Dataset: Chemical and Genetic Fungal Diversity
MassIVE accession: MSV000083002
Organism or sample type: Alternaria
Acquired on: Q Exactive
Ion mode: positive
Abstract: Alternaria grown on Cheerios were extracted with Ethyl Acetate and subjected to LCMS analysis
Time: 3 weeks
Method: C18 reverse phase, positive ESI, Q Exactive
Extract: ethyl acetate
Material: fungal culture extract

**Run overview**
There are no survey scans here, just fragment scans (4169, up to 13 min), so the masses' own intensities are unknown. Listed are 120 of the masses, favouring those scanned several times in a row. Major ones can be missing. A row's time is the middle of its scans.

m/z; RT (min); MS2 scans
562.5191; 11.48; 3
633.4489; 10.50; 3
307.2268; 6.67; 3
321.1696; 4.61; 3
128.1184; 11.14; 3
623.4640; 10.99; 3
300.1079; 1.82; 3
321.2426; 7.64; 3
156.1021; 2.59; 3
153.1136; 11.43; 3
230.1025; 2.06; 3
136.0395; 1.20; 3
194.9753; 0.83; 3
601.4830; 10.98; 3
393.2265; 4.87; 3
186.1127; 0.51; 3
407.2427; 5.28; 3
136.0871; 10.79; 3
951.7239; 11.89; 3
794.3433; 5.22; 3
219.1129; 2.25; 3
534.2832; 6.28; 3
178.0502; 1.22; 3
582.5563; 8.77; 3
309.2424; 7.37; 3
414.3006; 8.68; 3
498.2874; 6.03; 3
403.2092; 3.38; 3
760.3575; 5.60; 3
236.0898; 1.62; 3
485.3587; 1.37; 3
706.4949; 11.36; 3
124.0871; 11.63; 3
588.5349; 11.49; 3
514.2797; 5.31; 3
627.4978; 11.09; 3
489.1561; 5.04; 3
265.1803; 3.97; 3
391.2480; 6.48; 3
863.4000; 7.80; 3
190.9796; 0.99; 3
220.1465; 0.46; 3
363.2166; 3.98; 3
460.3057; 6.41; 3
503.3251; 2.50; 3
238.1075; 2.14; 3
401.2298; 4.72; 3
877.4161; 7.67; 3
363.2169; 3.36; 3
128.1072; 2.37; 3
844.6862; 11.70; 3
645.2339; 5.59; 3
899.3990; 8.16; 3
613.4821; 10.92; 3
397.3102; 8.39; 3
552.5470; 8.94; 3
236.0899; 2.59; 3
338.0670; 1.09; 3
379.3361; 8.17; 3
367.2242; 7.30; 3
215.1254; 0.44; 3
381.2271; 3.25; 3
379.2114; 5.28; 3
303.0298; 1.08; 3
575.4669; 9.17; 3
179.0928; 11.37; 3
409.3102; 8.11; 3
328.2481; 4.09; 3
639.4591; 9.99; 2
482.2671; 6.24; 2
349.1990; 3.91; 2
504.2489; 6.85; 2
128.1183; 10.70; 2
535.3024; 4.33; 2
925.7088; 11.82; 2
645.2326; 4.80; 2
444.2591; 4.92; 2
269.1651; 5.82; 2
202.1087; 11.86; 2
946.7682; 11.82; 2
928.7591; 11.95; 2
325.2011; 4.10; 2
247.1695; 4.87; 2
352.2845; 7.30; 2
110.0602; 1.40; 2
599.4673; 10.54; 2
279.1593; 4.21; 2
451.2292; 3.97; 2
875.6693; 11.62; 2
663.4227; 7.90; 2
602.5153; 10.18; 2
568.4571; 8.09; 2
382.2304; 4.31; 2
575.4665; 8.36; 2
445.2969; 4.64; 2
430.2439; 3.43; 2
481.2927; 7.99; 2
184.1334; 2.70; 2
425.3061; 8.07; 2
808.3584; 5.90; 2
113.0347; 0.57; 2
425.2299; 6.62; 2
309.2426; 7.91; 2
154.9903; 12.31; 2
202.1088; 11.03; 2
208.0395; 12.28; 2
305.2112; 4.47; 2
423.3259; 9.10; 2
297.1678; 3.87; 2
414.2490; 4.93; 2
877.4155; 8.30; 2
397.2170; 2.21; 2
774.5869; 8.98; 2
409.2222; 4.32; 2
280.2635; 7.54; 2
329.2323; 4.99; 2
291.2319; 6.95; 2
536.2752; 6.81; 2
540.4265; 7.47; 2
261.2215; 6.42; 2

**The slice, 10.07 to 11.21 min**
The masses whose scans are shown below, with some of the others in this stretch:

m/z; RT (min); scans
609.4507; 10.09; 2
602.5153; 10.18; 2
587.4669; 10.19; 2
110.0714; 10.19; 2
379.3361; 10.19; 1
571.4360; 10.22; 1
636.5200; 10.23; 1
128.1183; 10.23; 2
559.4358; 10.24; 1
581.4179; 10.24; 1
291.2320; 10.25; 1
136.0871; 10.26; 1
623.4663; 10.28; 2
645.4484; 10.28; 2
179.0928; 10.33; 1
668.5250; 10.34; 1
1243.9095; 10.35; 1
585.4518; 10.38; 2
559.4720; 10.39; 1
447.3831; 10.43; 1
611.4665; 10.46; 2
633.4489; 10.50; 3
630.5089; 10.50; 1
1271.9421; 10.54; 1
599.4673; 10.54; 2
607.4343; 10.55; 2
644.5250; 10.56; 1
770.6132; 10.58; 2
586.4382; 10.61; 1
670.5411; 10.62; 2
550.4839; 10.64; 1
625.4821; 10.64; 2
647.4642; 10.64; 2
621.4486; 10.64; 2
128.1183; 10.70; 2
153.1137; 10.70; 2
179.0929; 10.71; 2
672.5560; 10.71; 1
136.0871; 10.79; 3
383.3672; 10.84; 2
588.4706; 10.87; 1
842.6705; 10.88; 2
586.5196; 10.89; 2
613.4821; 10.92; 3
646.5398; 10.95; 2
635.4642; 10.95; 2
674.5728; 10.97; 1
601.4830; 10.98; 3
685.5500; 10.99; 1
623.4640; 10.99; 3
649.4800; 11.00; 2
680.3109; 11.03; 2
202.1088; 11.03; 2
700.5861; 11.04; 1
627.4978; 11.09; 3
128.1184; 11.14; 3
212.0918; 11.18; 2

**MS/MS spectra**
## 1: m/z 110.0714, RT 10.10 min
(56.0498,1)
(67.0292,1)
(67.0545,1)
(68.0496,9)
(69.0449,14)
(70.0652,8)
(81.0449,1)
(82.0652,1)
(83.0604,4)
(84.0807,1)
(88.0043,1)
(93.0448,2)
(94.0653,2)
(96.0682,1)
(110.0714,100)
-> Composition C5H8N3+; not identified further. Estimated probability 1.00.
Peak formulas, by exact mass:
  m/z 56.0498 C3H6N+
  m/z 68.0496 C4H6N+
  m/z 69.0449 C3H5N2+
  m/z 70.0652 C4H8N+
  m/z 81.0449 C4H5N2+
  m/z 83.0604 C4H7N2+
  m/z 93.0448 C5H5N2+
  m/z 110.0714 C5H8N3+ precursor

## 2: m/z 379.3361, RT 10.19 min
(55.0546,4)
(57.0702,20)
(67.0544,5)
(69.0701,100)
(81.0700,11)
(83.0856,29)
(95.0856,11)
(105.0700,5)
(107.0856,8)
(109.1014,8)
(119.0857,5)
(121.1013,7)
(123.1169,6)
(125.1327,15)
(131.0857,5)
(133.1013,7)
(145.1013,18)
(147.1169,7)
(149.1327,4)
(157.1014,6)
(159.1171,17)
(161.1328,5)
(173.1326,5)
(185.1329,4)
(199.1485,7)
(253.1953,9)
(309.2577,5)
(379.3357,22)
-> Composition C28H43+; not identified further. Estimated probability 1.00.
Peak formulas, by exact mass:
  m/z 55.0546 C4H7+
  m/z 57.0702 C4H9+
  m/z 67.0544 C5H7+
  m/z 69.0701 C5H9+
  m/z 81.0700 C6H9+
  m/z 83.0856 C6H11+
  m/z 95.0856 C7H11+
  m/z 105.0700 C8H9+
  m/z 107.0856 C8H11+
  m/z 109.1014 C8H13+
  m/z 119.0857 C9H11+
  m/z 123.1169 C9H15+
  m/z 125.1327 C9H17+
  m/z 131.0857 C10H11+
  m/z 133.1013 C10H13+
  m/z 145.1013 C11H13+
  m/z 147.1169 C11H15+
  m/z 149.1327 C11H17+
  m/z 157.1014 C12H13+
  m/z 159.1171 C12H15+
  m/z 161.1328 C12H17+
  m/z 173.1326 C13H17+
  m/z 185.1329 C14H17+
  m/z 199.1485 C15H19+
  m/z 253.1953 C19H25+
  m/z 309.2577 C23H33+
  m/z 379.3357 C28H43+ precursor
Candidates, with the chance of each:
  Ergosterol, CC(C)C(C)C=CC(C)C1CCC2C3=CC=C4CC(O)CCC4(C)C3CCC21C as [M+H-H2O]+: 0.26
  CC(C)C(C)C=CC(C)C1CCC2C3C(O)C=C4CC(O)CCC4(C)C3CCC12C as [M+H-2H2O]+: 0.08
  CC1=C(C=CC2=CCCC3(C)C2CCC3C(C)C=CC(C)C(C)C)CC(O)CC1 as [M+H-H2O]+: 0.04
  ergosta-7,22-diene-3beta,6beta-diol, CC(C)C(C)C=CC(C)C1CCC2C3=CC(O)C4CC(O)CCC4(C)C3CCC21C as [M+H-2H2O]+: 0.03
  none of these: 0.59

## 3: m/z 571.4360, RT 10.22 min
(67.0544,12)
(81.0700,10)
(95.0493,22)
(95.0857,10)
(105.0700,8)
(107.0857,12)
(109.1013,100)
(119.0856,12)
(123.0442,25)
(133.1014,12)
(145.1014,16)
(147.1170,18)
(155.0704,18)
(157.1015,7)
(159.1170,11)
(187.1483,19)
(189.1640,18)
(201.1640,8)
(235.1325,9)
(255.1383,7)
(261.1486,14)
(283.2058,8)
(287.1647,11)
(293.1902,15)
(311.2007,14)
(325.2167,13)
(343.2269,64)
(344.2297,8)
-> Composition C36H59O5+; not identified further. Estimated probability 0.95.
Peak formulas, by exact mass:
  m/z 67.0544 C5H7+
  m/z 81.0700 C6H9+
  m/z 95.0493 C6H7O+
  m/z 95.0857 C7H11+
  m/z 105.0700 C8H9+
  m/z 107.0857 C8H11+
  m/z 109.1013 C8H13+
  m/z 119.0856 C9H11+
  m/z 123.0442 C7H7O2+
  m/z 133.1014 C10H13+
  m/z 145.1014 C11H13+
  m/z 147.1170 C11H15+
  m/z 155.0704 C8H11O3+
  m/z 157.1015 C12H13+
  m/z 159.1170 C12H15+
  m/z 187.1483 C14H19+
  m/z 189.1640 C14H21+
  m/z 201.1640 C15H21+
  m/z 235.1325 C14H19O3+
  m/z 255.1383 C17H19O2+
  m/z 261.1486 C16H21O3+
  m/z 283.2058 C20H27O+
  m/z 287.1647 C18H23O3+
  m/z 293.1902 C21H25O+
  m/z 311.2007 C21H27O2+
  m/z 325.2167 C22H29O2+
  m/z 343.2269 C22H31O3+

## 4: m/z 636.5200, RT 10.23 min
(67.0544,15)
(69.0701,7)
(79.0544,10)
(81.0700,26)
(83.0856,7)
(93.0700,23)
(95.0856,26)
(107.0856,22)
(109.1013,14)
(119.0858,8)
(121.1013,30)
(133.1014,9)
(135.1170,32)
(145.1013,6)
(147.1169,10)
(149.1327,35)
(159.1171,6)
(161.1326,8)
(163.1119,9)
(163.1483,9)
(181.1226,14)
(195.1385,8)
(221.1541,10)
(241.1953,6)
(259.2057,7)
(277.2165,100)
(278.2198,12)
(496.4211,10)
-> Tentative formulas, best first: C38H70NO6+, score 0.89. If right, neutral C38H66O6, [M+NH4]+. If C38H70NO6+: assigned product ions: 277.2165 C18H29O2+, 259.2057 C18H27O+, 241.1953 C18H25+, 221.1541 C14H21O2+, 195.1385 C12H19O2+, 181.1226 C11H17O2+, 163.1483 C12H19+, 163.1119 C11H15O+, 161.1326 C12H17+, 159.1171 C12H15+, 149.1327 C11H17+, 147.1169 C11H15+, 145.1013 C11H13+, 135.1170 C10H15+, 133.1014 C10H13+, 119.0858 C9H11+, 109.1013 C8H13+, 107.0856 C8H11+, 95.0856 C7H11+, 93.0700 C7H9+, 83.0856 C6H11+, 81.0700 C6H9+, 79.0544 C6H7+, 69.0701 C5H9+, 67.0544 C5H7+. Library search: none.

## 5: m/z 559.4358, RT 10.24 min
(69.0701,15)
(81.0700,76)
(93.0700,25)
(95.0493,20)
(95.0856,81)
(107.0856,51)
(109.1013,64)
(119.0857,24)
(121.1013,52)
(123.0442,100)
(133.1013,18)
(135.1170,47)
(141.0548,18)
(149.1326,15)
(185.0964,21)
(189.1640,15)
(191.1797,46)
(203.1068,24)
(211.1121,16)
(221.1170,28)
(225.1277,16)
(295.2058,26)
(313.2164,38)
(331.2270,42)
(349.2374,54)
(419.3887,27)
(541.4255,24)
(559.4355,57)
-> Composition C35H59O5+; not identified further. Estimated probability 0.99.
Peak formulas, by exact mass:
  m/z 69.0701 C5H9+
  m/z 81.0700 C6H9+
  m/z 93.0700 C7H9+
  m/z 95.0493 C6H7O+
  m/z 95.0856 C7H11+
  m/z 107.0856 C8H11+
  m/z 109.1013 C8H13+
  m/z 119.0857 C9H11+
  m/z 123.0442 C7H7O2+
  m/z 133.1013 C10H13+
  m/z 135.1170 C10H15+
  m/z 141.0548 C7H9O3+
  m/z 149.1326 C11H17+
  m/z 185.0964 C13H13O+
  m/z 189.1640 C14H21+
  m/z 191.1797 C14H23+
  m/z 203.1068 C13H15O2+
  m/z 211.1121 C15H15O+
  m/z 221.1170 C13H17O3+
  m/z 225.1277 C16H17O+
  m/z 295.2058 C21H27O+
  m/z 313.2164 C21H29O2+
  m/z 331.2270 C21H31O3+
  m/z 349.2374 C21H33O4+
  m/z 419.3887 C28H51O2+
  m/z 541.4255 C35H57O4+
  m/z 559.4355 C35H59O5+ precursor

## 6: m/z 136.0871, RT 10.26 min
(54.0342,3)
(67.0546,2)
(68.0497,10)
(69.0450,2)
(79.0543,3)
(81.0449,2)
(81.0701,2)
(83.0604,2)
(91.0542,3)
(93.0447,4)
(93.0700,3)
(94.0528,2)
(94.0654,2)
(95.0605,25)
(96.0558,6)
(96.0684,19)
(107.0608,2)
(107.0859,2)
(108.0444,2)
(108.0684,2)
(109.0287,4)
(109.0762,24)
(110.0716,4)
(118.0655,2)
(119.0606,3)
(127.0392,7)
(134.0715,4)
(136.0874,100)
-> Composition C7H10N3+; not identified further. Estimated probability 1.00.
Peak formulas, by exact mass:
  m/z 54.0342 C3H4N+
  m/z 67.0546 C5H7+
  m/z 68.0497 C4H6N+
  m/z 69.0450 C3H5N2+
  m/z 79.0543 C6H7+
  m/z 81.0449 C4H5N2+
  m/z 81.0701 C6H9+
  m/z 83.0604 C4H7N2+
  m/z 93.0447 C5H5N2+
  m/z 94.0654 C6H8N+
  m/z 95.0605 C5H7N2+
  m/z 96.0558 C4H6N3+
  m/z 107.0608 C6H7N2+
  m/z 109.0762 C6H9N2+
  m/z 110.0716 C5H8N3+
  m/z 119.0606 C7H7N2+
  m/z 136.0874 C7H10N3+ precursor

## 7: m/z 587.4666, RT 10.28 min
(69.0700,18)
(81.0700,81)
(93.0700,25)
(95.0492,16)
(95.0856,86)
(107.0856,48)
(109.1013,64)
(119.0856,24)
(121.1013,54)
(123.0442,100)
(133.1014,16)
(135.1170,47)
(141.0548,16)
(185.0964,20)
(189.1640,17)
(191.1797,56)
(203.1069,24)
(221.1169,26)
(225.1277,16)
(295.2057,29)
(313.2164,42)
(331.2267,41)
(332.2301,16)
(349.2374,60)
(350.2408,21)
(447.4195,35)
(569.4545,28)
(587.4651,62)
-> Composition C37H63O5+; not identified further. Estimated probability 0.99.
Peak formulas, by exact mass:
  m/z 69.0700 C5H9+
  m/z 81.0700 C6H9+
  m/z 93.0700 C7H9+
  m/z 95.0492 C6H7O+
  m/z 95.0856 C7H11+
  m/z 107.0856 C8H11+
  m/z 109.1013 C8H13+
  m/z 119.0856 C9H11+
  m/z 123.0442 C7H7O2+
  m/z 133.1014 C10H13+
  m/z 135.1170 C10H15+
  m/z 141.0548 C7H9O3+
  m/z 185.0964 C13H13O+
  m/z 189.1640 C14H21+
  m/z 191.1797 C14H23+
  m/z 203.1069 C13H15O2+
  m/z 221.1169 C13H17O3+
  m/z 225.1277 C16H17O+
  m/z 295.2057 C21H27O+
  m/z 313.2164 C21H29O2+
  m/z 331.2267 C21H31O3+
  m/z 349.2374 C21H33O4+
  m/z 447.4195 C30H55O2+
  m/z 587.4651 C37H63O5+ precursor

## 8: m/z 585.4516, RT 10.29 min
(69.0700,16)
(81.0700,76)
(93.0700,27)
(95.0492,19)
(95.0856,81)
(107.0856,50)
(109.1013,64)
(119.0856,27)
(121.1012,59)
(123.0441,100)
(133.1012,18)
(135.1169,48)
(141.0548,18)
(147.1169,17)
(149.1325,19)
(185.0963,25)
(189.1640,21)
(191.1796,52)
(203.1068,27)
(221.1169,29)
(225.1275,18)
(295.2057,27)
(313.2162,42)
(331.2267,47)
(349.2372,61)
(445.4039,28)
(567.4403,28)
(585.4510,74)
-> Composition C37H61O5+; not identified further. Estimated probability 0.96.
Peak formulas, by exact mass:
  m/z 69.0700 C5H9+
  m/z 81.0700 C6H9+
  m/z 93.0700 C7H9+
  m/z 95.0492 C6H7O+
  m/z 95.0856 C7H11+
  m/z 107.0856 C8H11+
  m/z 109.1013 C8H13+
  m/z 119.0856 C9H11+
  m/z 123.0441 C7H7O2+
  m/z 133.1012 C10H13+
  m/z 135.1169 C10H15+
  m/z 141.0548 C7H9O3+
  m/z 147.1169 C11H15+
  m/z 149.1325 C11H17+
  m/z 185.0963 C13H13O+
  m/z 189.1640 C14H21+
  m/z 191.1796 C14H23+
  m/z 203.1068 C13H15O2+
  m/z 221.1169 C13H17O3+
  m/z 225.1275 C16H17O+
  m/z 295.2057 C21H27O+
  m/z 313.2162 C21H29O2+
  m/z 331.2267 C21H31O3+
  m/z 349.2372 C21H33O4+
  m/z 445.4039 C30H53O2+
  m/z 567.4403 C37H59O4+
  m/z 585.4510 C37H61O5+ precursor

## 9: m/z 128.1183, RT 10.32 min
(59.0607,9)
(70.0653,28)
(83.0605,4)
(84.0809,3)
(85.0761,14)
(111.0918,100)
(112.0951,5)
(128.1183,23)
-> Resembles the [M+H]+ spectrum of 1-Methylhistamine (Cn1cnc(CCN)c1, m/z 126.1026); the precursor differs by +H2. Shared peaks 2, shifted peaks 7. That gives C6H13N3 ([M+H]+). The formula is firmer than the structure.
Peak formulas, by exact mass:
  m/z 70.0653 C4H8N+
  m/z 83.0605 C4H7N2+
  m/z 84.0809 C5H10N+
  m/z 111.0918 C6H11N2+
  m/z 128.1183 C6H14N3+ precursor

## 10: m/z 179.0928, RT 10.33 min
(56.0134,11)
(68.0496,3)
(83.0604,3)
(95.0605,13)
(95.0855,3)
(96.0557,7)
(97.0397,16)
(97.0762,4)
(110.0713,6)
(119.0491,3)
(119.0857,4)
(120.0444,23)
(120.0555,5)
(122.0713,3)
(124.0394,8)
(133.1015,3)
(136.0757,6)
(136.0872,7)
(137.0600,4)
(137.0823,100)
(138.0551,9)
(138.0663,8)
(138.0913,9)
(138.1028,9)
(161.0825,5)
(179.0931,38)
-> Composition C8H11N4O+; not identified further. Estimated probability 0.97.
Peak formulas, by exact mass:
  m/z 56.0134 C2H2NO+
  m/z 95.0605 C5H7N2+
  m/z 96.0557 C4H6N3+
  m/z 97.0397 C4H5N2O+
  m/z 110.0713 C5H8N3+
  m/z 120.0444 C7H6NO+
  m/z 120.0555 C6H6N3+
  m/z 136.0872 C7H10N3+
  m/z 137.0823 C6H9N4+
  m/z 138.0663 C6H8N3O+
  m/z 161.0825 C8H9N4+
  m/z 179.0931 C8H11N4O+ precursor
Candidates for C8H10N4O [M+H]+, with the chance of each:
  5-methyl-3-[(5-methylpyrazol-1-yl)methyl]-1,2,4-oxadiazole, Cc1nc(Cn2nccc2C)no1: 0.15
  5-methyl-3-[(3-methylpyrazol-1-yl)methyl]-1,2,4-oxadiazole, Cc1ccn(Cc2noc(C)n2)n1: 0.05
  none of these: 0.80

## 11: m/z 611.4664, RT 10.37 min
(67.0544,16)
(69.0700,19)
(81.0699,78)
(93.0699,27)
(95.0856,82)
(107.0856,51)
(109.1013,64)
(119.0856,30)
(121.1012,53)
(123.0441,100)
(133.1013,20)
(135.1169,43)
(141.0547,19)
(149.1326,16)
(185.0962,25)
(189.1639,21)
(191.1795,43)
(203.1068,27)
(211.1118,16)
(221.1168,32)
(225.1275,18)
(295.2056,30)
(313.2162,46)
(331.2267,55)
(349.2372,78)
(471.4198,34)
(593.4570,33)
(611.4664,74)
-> Ion formula probably C39H63O5+. This ion alone may not settle the call. Estimated probability 0.73.
Peak formulas, by exact mass:
  m/z 67.0544 C5H7+
  m/z 69.0700 C5H9+
  m/z 81.0699 C6H9+
  m/z 93.0699 C7H9+
  m/z 95.0856 C7H11+
  m/z 107.0856 C8H11+
  m/z 109.1013 C8H13+
  m/z 119.0856 C9H11+
  m/z 123.0441 C7H7O2+
  m/z 133.1013 C10H13+
  m/z 135.1169 C10H15+
  m/z 141.0547 C7H9O3+
  m/z 149.1326 C11H17+
  m/z 185.0962 C13H13O+
  m/z 189.1639 C14H21+
  m/z 191.1795 C14H23+
  m/z 203.1068 C13H15O2+
  m/z 211.1118 C15H15O+
  m/z 221.1168 C13H17O3+
  m/z 225.1275 C16H17O+
  m/z 295.2056 C21H27O+
  m/z 313.2162 C21H29O2+
  m/z 331.2267 C21H31O3+
  m/z 349.2372 C21H33O4+
  m/z 471.4198 C32H55O2+
  m/z 593.4570 C39H61O4+
  m/z 611.4664 C39H63O5+ precursor

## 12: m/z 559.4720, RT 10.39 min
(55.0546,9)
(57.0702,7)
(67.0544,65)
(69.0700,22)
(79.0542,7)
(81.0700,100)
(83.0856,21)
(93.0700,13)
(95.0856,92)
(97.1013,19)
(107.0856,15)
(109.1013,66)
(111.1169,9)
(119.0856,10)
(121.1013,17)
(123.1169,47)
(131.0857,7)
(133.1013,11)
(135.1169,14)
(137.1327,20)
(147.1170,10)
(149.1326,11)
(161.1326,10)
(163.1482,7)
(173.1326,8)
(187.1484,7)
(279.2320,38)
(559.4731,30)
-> Ion formula probably C36H63O4+. Estimated probability 0.82.
Peak formulas, by exact mass:
  m/z 55.0546 C4H7+
  m/z 57.0702 C4H9+
  m/z 67.0544 C5H7+
  m/z 69.0700 C5H9+
  m/z 79.0542 C6H7+
  m/z 81.0700 C6H9+
  m/z 83.0856 C6H11+
  m/z 93.0700 C7H9+
  m/z 95.0856 C7H11+
  m/z 97.1013 C7H13+
  m/z 107.0856 C8H11+
  m/z 109.1013 C8H13+
  m/z 111.1169 C8H15+
  m/z 119.0856 C9H11+
  m/z 123.1169 C9H15+
  m/z 131.0857 C10H11+
  m/z 133.1013 C10H13+
  m/z 135.1169 C10H15+
  m/z 137.1327 C10H17+
  m/z 147.1170 C11H15+
  m/z 149.1326 C11H17+
  m/z 161.1326 C12H17+
  m/z 163.1482 C12H19+
  m/z 173.1326 C13H17+
  m/z 187.1484 C14H19+
  m/z 279.2320 C18H31O2+
  m/z 559.4731 C36H63O4+ precursor

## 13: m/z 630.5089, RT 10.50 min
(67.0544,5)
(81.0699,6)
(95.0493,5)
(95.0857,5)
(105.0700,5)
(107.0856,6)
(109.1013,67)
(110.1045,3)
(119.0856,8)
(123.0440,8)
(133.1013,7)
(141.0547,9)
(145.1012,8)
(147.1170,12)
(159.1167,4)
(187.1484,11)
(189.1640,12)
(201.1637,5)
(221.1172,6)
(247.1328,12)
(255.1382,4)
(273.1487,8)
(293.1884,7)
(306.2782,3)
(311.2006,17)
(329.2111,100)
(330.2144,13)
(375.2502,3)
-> Likely formula C39H64O5 ([M+NH4]+, ion C39H68NO5+). Estimated probability 0.81.
Peak formulas, by exact mass:
  m/z 67.0544 C5H7+
  m/z 81.0699 C6H9+
  m/z 95.0493 C6H7O+
  m/z 95.0857 C7H11+
  m/z 105.0700 C8H9+
  m/z 107.0856 C8H11+
  m/z 109.1013 C8H13+
  m/z 119.0856 C9H11+
  m/z 123.0440 C7H7O2+
  m/z 133.1013 C10H13+
  m/z 141.0547 C7H9O3+
  m/z 145.1012 C11H13+
  m/z 147.1170 C11H15+
  m/z 187.1484 C14H19+
  m/z 189.1640 C14H21+
  m/z 201.1637 C15H21+
  m/z 221.1172 C13H17O3+
  m/z 247.1328 C15H19O3+
  m/z 273.1487 C17H21O3+
  m/z 311.2006 C21H27O2+
  m/z 329.2111 C21H29O3+

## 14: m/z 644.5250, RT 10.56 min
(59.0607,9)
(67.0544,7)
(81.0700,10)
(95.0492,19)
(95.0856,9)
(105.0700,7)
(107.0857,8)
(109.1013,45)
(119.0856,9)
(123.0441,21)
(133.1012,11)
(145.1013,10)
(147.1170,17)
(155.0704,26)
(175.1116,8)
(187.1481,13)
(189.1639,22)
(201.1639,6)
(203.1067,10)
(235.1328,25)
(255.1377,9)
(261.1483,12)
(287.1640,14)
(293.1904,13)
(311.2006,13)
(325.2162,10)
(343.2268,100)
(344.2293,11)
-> Likely formula C40H66O5 ([M+NH4]+, ion C40H70NO5+). Estimated probability 0.97.
Peak formulas, by exact mass:
  m/z 67.0544 C5H7+
  m/z 81.0700 C6H9+
  m/z 95.0492 C6H7O+
  m/z 95.0856 C7H11+
  m/z 105.0700 C8H9+
  m/z 107.0857 C8H11+
  m/z 109.1013 C8H13+
  m/z 119.0856 C9H11+
  m/z 123.0441 C7H7O2+
  m/z 133.1012 C10H13+
  m/z 145.1013 C11H13+
  m/z 147.1170 C11H15+
  m/z 155.0704 C8H11O3+
  m/z 175.1116 C12H15O+
  m/z 187.1481 C14H19+
  m/z 189.1639 C14H21+
  m/z 201.1639 C15H21+
  m/z 203.1067 C13H15O2+
  m/z 235.1328 C14H19O3+
  m/z 255.1377 C17H19O2+
  m/z 261.1483 C16H21O3+
  m/z 287.1640 C18H23O3+
  m/z 293.1904 C21H25O+
  m/z 311.2006 C21H27O2+
  m/z 325.2162 C22H29O2+
  m/z 343.2268 C22H31O3+

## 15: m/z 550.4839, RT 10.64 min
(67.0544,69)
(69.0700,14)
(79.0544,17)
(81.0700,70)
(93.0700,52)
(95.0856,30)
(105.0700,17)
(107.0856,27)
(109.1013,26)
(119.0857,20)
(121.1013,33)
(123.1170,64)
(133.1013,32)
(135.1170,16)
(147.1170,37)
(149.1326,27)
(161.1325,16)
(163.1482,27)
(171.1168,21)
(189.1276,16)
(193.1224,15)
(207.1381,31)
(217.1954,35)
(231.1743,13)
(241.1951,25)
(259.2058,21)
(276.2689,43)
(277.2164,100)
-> Composition C34H64NO4+; not identified further. Estimated probability 0.99.
Peak formulas, by exact mass:
  m/z 67.0544 C5H7+
  m/z 69.0700 C5H9+
  m/z 79.0544 C6H7+
  m/z 81.0700 C6H9+
  m/z 93.0700 C7H9+
  m/z 95.0856 C7H11+
  m/z 105.0700 C8H9+
  m/z 107.0856 C8H11+
  m/z 109.1013 C8H13+
  m/z 119.0857 C9H11+
  m/z 123.1170 C9H15+
  m/z 133.1013 C10H13+
  m/z 135.1170 C10H15+
  m/z 147.1170 C11H15+
  m/z 149.1326 C11H17+
  m/z 161.1325 C12H17+
  m/z 163.1482 C12H19+
  m/z 171.1168 C13H15+
  m/z 189.1276 C13H17O+
  m/z 193.1224 C12H17O2+
  m/z 207.1381 C13H19O2+
  m/z 217.1954 C16H25+
  m/z 231.1743 C16H23O+
  m/z 241.1951 C18H25+
  m/z 259.2058 C18H27O+
  m/z 276.2689 C19H34N+
  m/z 277.2164 C18H29O2+

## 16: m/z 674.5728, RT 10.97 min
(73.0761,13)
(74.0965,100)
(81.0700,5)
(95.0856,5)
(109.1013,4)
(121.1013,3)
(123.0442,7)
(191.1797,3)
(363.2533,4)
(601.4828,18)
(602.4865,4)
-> Tentative formulas, best first: C42H76NO5+, score 0.57. If C42H76NO5+: fragments: 601.4828 C38H65O5+, 363.2533 C22H35O4+, 123.0442 C7H7O2+, 95.0856 C7H11+, 81.0700 C6H9+. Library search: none.

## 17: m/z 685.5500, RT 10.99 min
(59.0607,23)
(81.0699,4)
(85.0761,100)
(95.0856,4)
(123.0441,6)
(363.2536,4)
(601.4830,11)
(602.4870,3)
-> Fragments with one fitting formula: 123.0441 C7H7O2+, 85.0761 C4H9N2+, 59.0607 C2H7N2+. Tentative formulas, best first: C42H73N2O5+, score 0.09. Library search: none.

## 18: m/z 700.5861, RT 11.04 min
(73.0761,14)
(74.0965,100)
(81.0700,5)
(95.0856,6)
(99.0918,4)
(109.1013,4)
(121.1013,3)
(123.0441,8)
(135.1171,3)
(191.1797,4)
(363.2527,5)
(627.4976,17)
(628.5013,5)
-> Fragments with one fitting formula: 123.0441 C7H7O2+, 95.0856 C7H11+, 81.0700 C6H9+, 74.0965 C4H12N+, 73.0761 C3H9N2+. No confident formula. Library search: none.

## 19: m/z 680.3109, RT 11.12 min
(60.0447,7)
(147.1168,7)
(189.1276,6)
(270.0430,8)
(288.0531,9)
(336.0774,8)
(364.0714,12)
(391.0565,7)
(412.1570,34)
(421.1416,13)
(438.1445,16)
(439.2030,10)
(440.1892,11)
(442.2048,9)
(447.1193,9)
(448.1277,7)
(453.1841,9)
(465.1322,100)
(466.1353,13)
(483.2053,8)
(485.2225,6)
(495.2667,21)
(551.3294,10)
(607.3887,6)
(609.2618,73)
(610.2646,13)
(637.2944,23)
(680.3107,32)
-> Fragments with one fitting formula: 147.1168 C11H15+, 60.0447 C2H6NO+. No confident formula. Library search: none.

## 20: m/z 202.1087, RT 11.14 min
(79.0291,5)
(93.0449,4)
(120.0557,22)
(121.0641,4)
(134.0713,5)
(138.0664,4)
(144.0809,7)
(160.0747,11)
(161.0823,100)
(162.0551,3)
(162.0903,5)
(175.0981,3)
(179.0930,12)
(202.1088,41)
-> Composition C10H12N5+; not identified further. Estimated probability 0.99.
Peak formulas, by exact mass:
  m/z 79.0291 C4H3N2+
  m/z 93.0449 C5H5N2+
  m/z 120.0557 C6H6N3+
  m/z 134.0713 C7H8N3+
  m/z 160.0747 C8H8N4+•
  m/z 161.0823 C8H9N4+
  m/z 202.1088 C10H12N5+ precursor

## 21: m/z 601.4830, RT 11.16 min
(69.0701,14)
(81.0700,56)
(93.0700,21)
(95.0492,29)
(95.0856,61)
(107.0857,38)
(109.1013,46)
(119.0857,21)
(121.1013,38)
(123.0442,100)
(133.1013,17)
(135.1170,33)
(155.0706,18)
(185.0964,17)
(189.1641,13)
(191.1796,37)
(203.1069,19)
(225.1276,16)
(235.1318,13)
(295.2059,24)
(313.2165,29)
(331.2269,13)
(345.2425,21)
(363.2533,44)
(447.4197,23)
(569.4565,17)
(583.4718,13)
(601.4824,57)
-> Ion formula probably C38H65O5+. Estimated probability 0.78.
Peak formulas, by exact mass:
  m/z 69.0701 C5H9+
  m/z 81.0700 C6H9+
  m/z 93.0700 C7H9+
  m/z 95.0492 C6H7O+
  m/z 95.0856 C7H11+
  m/z 107.0857 C8H11+
  m/z 109.1013 C8H13+
  m/z 119.0857 C9H11+
  m/z 123.0442 C7H7O2+
  m/z 133.1013 C10H13+
  m/z 135.1170 C10H15+
  m/z 155.0706 C8H11O3+
  m/z 185.0964 C13H13O+
  m/z 189.1641 C14H21+
  m/z 191.1796 C14H23+
  m/z 203.1069 C13H15O2+
  m/z 225.1276 C16H17O+
  m/z 295.2059 C21H27O+
  m/z 313.2165 C21H29O2+
  m/z 331.2269 C21H31O3+
  m/z 345.2425 C22H33O3+
  m/z 363.2533 C22H35O4+
  m/z 447.4197 C30H55O2+
  m/z 569.4565 C37H61O4+
  m/z 583.4718 C38H63O4+
  m/z 601.4824 C38H65O5+ precursor

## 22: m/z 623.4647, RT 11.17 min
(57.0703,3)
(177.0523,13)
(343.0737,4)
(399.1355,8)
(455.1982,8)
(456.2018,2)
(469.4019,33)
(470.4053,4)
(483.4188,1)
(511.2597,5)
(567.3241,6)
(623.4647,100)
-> Ion formula probably C38H64NaO5+. This ion alone may not settle the call. Estimated probability 0.76.
Peak formulas, by exact mass:
  m/z 57.0703 C4H9+
  m/z 177.0523 C8H10NaO3+
  m/z 469.4019 C30H54NaO2+
  m/z 623.4647 C38H64NaO5+ precursor

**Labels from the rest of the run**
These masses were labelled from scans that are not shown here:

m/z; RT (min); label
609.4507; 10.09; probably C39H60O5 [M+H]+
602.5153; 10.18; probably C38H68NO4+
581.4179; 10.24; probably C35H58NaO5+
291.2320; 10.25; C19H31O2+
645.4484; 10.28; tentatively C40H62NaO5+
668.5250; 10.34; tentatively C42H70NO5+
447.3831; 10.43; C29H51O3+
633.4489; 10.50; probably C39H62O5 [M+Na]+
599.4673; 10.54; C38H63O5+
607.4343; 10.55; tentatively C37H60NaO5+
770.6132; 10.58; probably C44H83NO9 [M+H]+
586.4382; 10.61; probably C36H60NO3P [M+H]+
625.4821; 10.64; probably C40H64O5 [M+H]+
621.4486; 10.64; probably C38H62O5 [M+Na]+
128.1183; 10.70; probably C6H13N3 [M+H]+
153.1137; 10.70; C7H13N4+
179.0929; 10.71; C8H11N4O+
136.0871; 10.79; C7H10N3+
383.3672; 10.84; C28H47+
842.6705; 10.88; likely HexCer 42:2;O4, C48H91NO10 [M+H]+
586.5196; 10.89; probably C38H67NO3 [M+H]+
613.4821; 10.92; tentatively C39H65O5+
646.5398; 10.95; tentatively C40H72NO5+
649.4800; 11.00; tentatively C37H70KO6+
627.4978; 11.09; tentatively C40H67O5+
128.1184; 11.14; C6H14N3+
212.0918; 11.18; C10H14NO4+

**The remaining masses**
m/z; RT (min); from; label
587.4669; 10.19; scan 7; C37H63O5+
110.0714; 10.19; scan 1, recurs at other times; C5H8N3+ (perhaps background, or a peak's tail)
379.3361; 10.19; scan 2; C28H43+
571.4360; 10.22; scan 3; C36H59O5+
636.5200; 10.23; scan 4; unlabelled
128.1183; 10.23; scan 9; probably C6H13N3 [M+H]+
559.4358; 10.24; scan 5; C35H59O5+
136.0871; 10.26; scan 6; C7H10N3+
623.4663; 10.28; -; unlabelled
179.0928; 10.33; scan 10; C8H11N4O+
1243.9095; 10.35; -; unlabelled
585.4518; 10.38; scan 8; C37H61O5+
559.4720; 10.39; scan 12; tentatively C36H63O4+
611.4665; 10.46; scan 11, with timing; probably [M+H]+ of the molecule that gives 633.4489 (C39H62O5)
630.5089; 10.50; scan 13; probably C39H64O5 [M+NH4]+
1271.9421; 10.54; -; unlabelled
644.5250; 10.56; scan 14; probably C40H66O5 [M+NH4]+
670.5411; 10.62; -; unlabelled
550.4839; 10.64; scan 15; C34H64NO4+
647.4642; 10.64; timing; probably [M+Na]+ of the molecule that gives 625.4821 (C40H64O5)
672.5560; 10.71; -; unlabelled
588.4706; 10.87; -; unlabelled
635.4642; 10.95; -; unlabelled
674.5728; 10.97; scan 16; unlabelled
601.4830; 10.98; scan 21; tentatively C38H65O5+
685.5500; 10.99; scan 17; unlabelled
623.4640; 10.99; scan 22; tentatively C38H64NaO5+
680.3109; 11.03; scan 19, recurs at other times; unlabelled (perhaps background, or a peak's tail)
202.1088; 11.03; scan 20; C10H12N5+
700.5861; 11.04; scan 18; unlabelled

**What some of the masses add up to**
- At 10.50 min, 2 masses probably come from one molecule, C39H62O5: 633.4489 [M+Na]+ and 611.4665 [M+H]+.
- At 10.64 min, 2 masses probably come from one molecule, C40H64O5: 625.4821 [M+H]+ and 647.4642 [M+Na]+.